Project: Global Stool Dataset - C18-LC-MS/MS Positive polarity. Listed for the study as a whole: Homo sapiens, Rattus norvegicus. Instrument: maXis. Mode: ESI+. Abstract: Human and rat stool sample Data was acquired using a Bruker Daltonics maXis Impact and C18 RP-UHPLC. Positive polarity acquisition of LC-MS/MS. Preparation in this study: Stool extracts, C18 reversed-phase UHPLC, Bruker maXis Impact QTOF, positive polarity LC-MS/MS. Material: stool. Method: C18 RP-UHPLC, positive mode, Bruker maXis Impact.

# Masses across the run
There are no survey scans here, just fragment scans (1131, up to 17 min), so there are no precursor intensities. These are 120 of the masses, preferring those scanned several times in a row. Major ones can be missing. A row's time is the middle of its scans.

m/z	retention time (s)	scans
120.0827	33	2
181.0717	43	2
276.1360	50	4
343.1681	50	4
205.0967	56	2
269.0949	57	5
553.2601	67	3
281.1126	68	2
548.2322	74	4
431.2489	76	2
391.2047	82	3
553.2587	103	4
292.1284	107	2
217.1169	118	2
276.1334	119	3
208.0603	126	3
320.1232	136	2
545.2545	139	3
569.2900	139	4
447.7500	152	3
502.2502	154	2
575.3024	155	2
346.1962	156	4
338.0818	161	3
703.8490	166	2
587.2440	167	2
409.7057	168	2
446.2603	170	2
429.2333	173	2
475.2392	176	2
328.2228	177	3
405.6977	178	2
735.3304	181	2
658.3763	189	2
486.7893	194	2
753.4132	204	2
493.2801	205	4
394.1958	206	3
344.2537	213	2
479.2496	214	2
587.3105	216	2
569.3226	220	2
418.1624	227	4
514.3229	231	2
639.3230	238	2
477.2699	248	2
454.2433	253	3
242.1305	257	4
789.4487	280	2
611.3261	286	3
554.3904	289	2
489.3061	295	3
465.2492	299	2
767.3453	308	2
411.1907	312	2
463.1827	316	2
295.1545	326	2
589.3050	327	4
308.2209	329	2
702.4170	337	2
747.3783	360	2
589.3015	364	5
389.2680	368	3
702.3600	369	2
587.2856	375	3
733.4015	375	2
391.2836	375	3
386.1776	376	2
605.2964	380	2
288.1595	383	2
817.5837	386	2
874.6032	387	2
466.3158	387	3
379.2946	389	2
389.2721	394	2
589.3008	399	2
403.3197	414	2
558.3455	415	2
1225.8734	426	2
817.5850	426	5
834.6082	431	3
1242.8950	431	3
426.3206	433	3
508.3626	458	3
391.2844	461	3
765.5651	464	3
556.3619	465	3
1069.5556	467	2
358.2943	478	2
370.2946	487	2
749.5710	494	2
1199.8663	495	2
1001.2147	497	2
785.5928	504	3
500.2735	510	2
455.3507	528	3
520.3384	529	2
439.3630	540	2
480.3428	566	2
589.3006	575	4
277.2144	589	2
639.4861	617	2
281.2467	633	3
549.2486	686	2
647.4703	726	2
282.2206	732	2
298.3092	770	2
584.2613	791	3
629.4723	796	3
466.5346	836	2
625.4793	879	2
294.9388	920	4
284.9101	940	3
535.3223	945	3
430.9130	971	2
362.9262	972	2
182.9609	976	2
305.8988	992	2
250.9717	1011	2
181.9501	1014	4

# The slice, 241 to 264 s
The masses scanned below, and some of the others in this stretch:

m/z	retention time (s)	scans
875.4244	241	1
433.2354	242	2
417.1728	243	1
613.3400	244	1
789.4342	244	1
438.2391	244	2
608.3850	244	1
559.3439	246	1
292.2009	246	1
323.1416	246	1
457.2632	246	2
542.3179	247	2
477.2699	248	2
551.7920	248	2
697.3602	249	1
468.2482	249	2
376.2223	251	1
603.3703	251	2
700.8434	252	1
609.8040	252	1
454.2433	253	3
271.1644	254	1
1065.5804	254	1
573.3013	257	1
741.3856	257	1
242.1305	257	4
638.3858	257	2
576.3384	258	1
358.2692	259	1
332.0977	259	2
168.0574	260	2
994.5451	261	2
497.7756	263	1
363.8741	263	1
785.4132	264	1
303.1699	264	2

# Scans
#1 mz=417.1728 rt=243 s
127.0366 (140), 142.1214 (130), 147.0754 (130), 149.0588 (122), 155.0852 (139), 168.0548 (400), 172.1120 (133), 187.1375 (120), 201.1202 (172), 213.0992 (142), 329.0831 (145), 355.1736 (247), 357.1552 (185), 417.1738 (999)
Small ions: 172.1120 C12H14N+, 155.0852 C12H11+, 147.0754 C5H11N2O3+.

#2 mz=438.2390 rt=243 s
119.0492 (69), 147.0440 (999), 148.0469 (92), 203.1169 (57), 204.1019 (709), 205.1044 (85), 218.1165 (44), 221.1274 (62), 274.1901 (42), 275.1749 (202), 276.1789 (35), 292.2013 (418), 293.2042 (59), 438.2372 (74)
Level 2: Dicoumaroyl Spermidine | C25H31N3O4 | [M+H]+ | N(CCCNCCCCNC(=O)C=Cc1ccc(O)cc1)C(=O)C=Cc1ccc(O)cc1

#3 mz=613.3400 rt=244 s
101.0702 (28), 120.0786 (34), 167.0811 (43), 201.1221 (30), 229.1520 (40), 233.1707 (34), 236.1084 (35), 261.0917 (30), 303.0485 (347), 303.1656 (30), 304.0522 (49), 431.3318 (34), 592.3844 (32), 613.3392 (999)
Best ion formula, uncertain: C26H54NaO14+. This ion alone may not settle the call.

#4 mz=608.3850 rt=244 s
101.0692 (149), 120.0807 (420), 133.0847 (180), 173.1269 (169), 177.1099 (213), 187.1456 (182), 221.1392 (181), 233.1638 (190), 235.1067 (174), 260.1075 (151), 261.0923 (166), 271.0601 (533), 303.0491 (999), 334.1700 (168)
Best ion formula, uncertain: C26H58NO14+. This scan alone may not settle the call.

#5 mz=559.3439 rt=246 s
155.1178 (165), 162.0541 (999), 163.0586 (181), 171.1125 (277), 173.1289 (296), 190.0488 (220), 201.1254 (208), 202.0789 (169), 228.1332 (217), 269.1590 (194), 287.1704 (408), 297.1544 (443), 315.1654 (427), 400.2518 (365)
Best ion formula, uncertain: C25H47N6O8+.

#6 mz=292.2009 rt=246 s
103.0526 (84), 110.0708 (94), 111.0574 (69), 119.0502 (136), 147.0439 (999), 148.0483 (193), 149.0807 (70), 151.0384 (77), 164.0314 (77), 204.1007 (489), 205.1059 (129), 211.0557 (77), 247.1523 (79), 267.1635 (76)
Best ion formula, uncertain: C16H26N3O2+.
Structure candidates for C16H25N3O2 [M+H]+, most likely first: NCCCCNCCCNC(=O)C=Cc1ccc(O)cc1 (in silico), p=0.09 | p-Coumaroyl spermidine, NCCCNCCCCNC(=O)C=Cc1ccc(O)cc1, p=0.06 | NCCCCNCCCNC(=O)C=Cc1cccc(O)c1 (in silico), p=0.03 | other, p=0.82

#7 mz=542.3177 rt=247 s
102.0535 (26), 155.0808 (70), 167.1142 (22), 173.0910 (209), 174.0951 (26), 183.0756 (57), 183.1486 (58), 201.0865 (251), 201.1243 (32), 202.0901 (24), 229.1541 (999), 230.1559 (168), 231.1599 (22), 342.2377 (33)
Ion C25H44N5O8+, likely [M+H]+ of C25H43N5O8; structure open. Class: Polypeptides.

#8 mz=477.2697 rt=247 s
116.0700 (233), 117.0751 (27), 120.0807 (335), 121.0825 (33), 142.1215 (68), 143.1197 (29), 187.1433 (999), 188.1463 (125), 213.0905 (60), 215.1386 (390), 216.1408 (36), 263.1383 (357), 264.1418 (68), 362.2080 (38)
Ion C24H37N4O6+, likely [M+H]+ of C24H36N4O6; structure open. Class: Polypeptides.
Structure candidates for C24H36N4O6 [M+H]+, most likely first: CCC(C)C(NC(=O)C(N)C(C)O)C(=O)NC(Cc1ccccc1)C(=O)N1CCCC1C(=O)O (in silico), p=0.13 | CC(C)CC(NC(=O)C(N)C(C)O)C(=O)NC(Cc1ccccc1)C(=O)N1CCCC1C(=O)O (in silico), p=0.08 | other, p=0.79

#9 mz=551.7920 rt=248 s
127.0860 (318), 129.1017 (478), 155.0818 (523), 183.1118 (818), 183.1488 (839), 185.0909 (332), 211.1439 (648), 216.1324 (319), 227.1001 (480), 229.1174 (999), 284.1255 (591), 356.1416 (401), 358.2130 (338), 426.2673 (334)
No annotation.

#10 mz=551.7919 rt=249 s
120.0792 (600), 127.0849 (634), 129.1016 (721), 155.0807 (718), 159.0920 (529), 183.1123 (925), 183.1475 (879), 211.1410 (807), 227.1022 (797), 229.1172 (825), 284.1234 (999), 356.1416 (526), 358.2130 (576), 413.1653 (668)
Unknown.

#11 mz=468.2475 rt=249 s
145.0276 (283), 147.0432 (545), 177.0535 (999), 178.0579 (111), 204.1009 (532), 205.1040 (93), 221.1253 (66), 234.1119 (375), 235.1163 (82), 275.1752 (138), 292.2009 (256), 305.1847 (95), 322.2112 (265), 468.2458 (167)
Tentatively COc1cc(C=CC(=O)NCCCCN(CCCN)C(=O)C=Cc2ccc(O)cc2)ccc1O or a related isomer (C26H33N3O5, [M+H]+).
Structure candidates for C26H33N3O5 [M+H]+, most likely first: COc1cc(C=CC(=O)NCCCCN(CCCN)C(=O)C=Cc2ccc(O)cc2)ccc1O, p=0.12 | COc1cc(C=CC(=O)NCCCCNCCCNC(=O)C=Cc2ccc(O)cc2)ccc1O, p=0.11 | COc1cc(C=CC(=O)N(CCCCN)CCCNC(=O)C=Cc2ccc(O)cc2)ccc1O, p=0.10 | COc1cc(C=CC(=O)NCCCNCCCCNC(=O)C=Cc2ccc(O)cc2)ccc1O, p=0.05 | other, p=0.62

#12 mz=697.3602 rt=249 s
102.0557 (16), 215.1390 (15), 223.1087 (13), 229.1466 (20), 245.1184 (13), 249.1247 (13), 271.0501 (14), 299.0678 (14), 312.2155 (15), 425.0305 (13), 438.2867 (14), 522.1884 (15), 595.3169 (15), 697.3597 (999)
Best ion formula, uncertain: C30H58NaO16+. This ion alone may not settle the call.

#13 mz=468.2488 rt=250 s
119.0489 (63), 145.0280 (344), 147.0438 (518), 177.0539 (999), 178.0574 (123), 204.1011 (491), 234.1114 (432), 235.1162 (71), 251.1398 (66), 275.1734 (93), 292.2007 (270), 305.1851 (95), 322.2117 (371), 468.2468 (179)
Tentatively COc1cc(C=CC(=O)NCCCCN(CCCN)C(=O)C=Cc2ccc(O)cc2)ccc1O or a related isomer (C26H33N3O5, [M+H]+).
Structure candidates for C26H33N3O5 [M+H]+, most likely first: COc1cc(C=CC(=O)NCCCCN(CCCN)C(=O)C=Cc2ccc(O)cc2)ccc1O, p=0.12 | COc1cc(C=CC(=O)NCCCCNCCCNC(=O)C=Cc2ccc(O)cc2)ccc1O, p=0.11 | COc1cc(C=CC(=O)N(CCCCN)CCCNC(=O)C=Cc2ccc(O)cc2)ccc1O, p=0.10 | COc1cc(C=CC(=O)NCCCNCCCCNC(=O)C=Cc2ccc(O)cc2)ccc1O, p=0.05 | other, p=0.62

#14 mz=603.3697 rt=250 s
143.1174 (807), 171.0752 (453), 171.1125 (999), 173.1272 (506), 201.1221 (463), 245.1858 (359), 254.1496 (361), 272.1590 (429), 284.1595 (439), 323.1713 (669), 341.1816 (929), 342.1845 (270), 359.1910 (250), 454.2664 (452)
Ion C27H51N6O9+, likely [M+H]+ of C27H50N6O9; structure open.

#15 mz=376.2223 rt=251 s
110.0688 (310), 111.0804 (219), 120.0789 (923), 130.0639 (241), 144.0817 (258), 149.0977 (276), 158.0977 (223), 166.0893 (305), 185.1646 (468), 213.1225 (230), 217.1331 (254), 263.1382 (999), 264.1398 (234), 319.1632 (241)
Best ion formula, uncertain: C20H30N3O4+.

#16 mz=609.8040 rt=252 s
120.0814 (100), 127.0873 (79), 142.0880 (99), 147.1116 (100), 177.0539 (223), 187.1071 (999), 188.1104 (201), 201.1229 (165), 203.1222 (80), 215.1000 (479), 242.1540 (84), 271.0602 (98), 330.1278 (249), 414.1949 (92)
Small ions: 147.1116 C6H15N2O2+, 127.0873 C6H11N2O+, 120.0814 C8H10N+.

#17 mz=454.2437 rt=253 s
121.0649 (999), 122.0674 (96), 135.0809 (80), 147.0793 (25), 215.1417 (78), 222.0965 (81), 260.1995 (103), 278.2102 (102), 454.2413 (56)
Neutral losses: C6H8O6 to 278.2102. Small ions: 135.0809 C9H11O+, 121.0649 C8H9O+.

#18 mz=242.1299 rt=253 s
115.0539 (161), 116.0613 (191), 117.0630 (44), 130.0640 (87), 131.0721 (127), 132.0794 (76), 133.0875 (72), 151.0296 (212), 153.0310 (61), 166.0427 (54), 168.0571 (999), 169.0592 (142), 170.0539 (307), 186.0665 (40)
Best structure, with high confidence: threo-Dihydrobupropion, CC(NC(C)(C)C)C(O)c1cccc(Cl)c1 (C13H20ClNO, [M+H]+).
Structure candidates for C13H20ClNO [M+H]+, most likely first: threo-Dihydrobupropion, CC(NC(C)(C)C)C(O)c1cccc(Cl)c1, p=0.90 | other, p=0.10

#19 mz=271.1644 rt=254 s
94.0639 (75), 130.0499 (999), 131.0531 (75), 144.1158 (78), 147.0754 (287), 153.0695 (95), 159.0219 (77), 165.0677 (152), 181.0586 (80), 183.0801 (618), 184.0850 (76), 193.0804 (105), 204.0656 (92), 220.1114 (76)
Best ion formula, uncertain: C13H23N2O4+.

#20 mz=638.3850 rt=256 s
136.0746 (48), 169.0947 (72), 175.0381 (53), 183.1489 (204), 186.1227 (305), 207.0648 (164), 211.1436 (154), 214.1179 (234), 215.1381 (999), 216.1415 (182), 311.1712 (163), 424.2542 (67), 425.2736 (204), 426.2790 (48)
Ion C30H52N7O8+, likely [M+H]+ of C30H51N7O8; structure open. Class: Polypeptides.

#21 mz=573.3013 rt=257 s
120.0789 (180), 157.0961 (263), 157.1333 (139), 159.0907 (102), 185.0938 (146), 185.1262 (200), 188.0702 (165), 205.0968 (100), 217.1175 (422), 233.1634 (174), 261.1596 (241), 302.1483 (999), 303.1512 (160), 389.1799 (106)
Small ions: 159.0907 C10H11N2+.

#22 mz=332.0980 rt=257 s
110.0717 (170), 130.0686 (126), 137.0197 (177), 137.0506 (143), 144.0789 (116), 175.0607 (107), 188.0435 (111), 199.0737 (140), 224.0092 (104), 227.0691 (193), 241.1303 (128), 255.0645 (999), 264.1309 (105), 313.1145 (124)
Not annotated.

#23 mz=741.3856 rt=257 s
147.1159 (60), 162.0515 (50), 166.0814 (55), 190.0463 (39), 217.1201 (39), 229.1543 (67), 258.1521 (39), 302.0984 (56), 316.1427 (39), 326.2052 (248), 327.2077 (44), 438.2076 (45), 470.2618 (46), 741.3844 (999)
Ion C32H62NaO17+, likely [M+Na]+ of C32H62O17; structure open. This ion alone may not settle the call.

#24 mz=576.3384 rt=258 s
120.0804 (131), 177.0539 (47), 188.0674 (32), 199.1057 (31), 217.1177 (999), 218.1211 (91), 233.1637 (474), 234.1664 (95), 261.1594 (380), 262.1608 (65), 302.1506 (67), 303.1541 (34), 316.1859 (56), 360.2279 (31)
Ion C29H46N5O7+, likely [M+H]+ of C29H45N5O7; structure open.
Structure candidates for C29H45N5O7 [M+H]+, most likely first: CCC(C)C(NC(=O)C(N)Cc1ccccc1)C(=O)NC(C(=O)N1CCCC1C(=O)NC(C(=O)O)C(C)O)C(C)C (in silico), p=0.09 | CC(C)CC(NC(=O)C(N)Cc1ccccc1)C(=O)NC(C(=O)N1CCCC1C(=O)NC(C(=O)O)C(C)O)C(C)C (in silico), p=0.03 | other, p=0.88

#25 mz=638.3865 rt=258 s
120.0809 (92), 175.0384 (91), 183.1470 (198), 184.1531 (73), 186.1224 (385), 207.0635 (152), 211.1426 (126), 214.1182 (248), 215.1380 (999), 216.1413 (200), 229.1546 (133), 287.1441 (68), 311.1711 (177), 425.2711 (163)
Best ion formula, uncertain: C30H52N7O8+.

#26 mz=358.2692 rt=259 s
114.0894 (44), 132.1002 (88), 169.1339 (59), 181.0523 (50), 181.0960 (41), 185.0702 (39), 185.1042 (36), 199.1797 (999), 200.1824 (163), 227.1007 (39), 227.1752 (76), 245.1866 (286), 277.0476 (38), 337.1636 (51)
Ion C18H36N3O4+, likely [M+H]+ of C18H35N3O4; structure open.
Structure candidates for C18H35N3O4 [M+H]+, most likely first: Leu-leu-leu, CC(C)CC(N)C(=O)NC(CC(C)C)C(=O)NC(CC(C)C)C(=O)O, p=0.25 | Ile-Ile-Ile, CCC(C)C(N)C(=O)NC(C(=O)NC(C(=O)O)C(C)CC)C(C)CC, p=0.08 | Ile-Ile-Leu, CCC(C)C(N)C(=O)NC(C(=O)NC(CC(C)C)C(=O)O)C(C)CC, p=0.03 | other, p=0.64

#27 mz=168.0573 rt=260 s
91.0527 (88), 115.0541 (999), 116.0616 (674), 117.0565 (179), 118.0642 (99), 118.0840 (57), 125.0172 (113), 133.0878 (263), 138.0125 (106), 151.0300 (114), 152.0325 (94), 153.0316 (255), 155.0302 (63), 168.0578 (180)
Neutral losses: NH3 to 151.0300. Best ion formula, uncertain: C9H11ClN+. This ion alone may not settle the call. Much of the strong signal is not assigned to this ion.

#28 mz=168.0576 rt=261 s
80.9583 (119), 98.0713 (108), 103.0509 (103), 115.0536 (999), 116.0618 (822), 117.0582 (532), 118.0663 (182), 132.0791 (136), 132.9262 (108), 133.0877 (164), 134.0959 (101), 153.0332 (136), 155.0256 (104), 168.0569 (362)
Best ion formula, uncertain: C9H11ClN+. This ion alone may not settle the call.

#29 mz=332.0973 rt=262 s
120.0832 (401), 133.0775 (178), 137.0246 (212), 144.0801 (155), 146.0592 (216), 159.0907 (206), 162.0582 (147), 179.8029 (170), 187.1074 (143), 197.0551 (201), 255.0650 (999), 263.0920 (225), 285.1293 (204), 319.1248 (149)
Small ions: 159.0907 C10H11N2+. Commonly read as 159.0907 (tryptophan immonium), though other structures fit.

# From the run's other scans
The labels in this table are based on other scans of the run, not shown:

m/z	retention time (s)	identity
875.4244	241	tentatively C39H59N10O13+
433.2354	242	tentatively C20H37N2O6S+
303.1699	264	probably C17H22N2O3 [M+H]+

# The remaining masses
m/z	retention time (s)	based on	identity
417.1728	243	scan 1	not assigned
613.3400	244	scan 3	tentatively C26H54NaO14+
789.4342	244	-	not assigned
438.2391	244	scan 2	putatively Dicoumaroyl Spermidine, C25H31N3O4 [M+H]+
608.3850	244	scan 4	tentatively C26H58NO14+
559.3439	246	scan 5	tentatively C25H47N6O8+
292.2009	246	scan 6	tentatively C16H26N3O2+
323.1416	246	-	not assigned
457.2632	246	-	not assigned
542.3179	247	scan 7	probably C25H43N5O8 [M+H]+
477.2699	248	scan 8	probably C24H36N4O6 [M+H]+
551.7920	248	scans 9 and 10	not assigned
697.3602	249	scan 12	tentatively C30H58NaO16+
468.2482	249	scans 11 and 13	tentatively COc1cc(C=CC(=O)NCCCCN(CCCN)C(=O)C=Cc2ccc(O)cc2)ccc1O or an isomer, C26H33N3O5 [M+H]+
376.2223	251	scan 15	tentatively C20H30N3O4+
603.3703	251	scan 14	probably C27H50N6O9 [M+H]+
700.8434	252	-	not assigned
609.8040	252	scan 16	not assigned
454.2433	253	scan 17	not assigned
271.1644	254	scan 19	tentatively C13H23N2O4+
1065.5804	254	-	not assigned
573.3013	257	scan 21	not assigned
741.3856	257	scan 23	probably C32H62O17 [M+Na]+
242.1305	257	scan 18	threo-Dihydrobupropion, C13H20ClNO [M+H]+
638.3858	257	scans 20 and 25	probably C30H51N7O8 [M+H]+
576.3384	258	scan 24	probably C29H45N5O7 [M+H]+
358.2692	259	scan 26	probably C18H35N3O4 [M+H]+
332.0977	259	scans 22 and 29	not assigned
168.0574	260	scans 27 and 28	tentatively C9H11ClN+ (the spectrum may be mixed)
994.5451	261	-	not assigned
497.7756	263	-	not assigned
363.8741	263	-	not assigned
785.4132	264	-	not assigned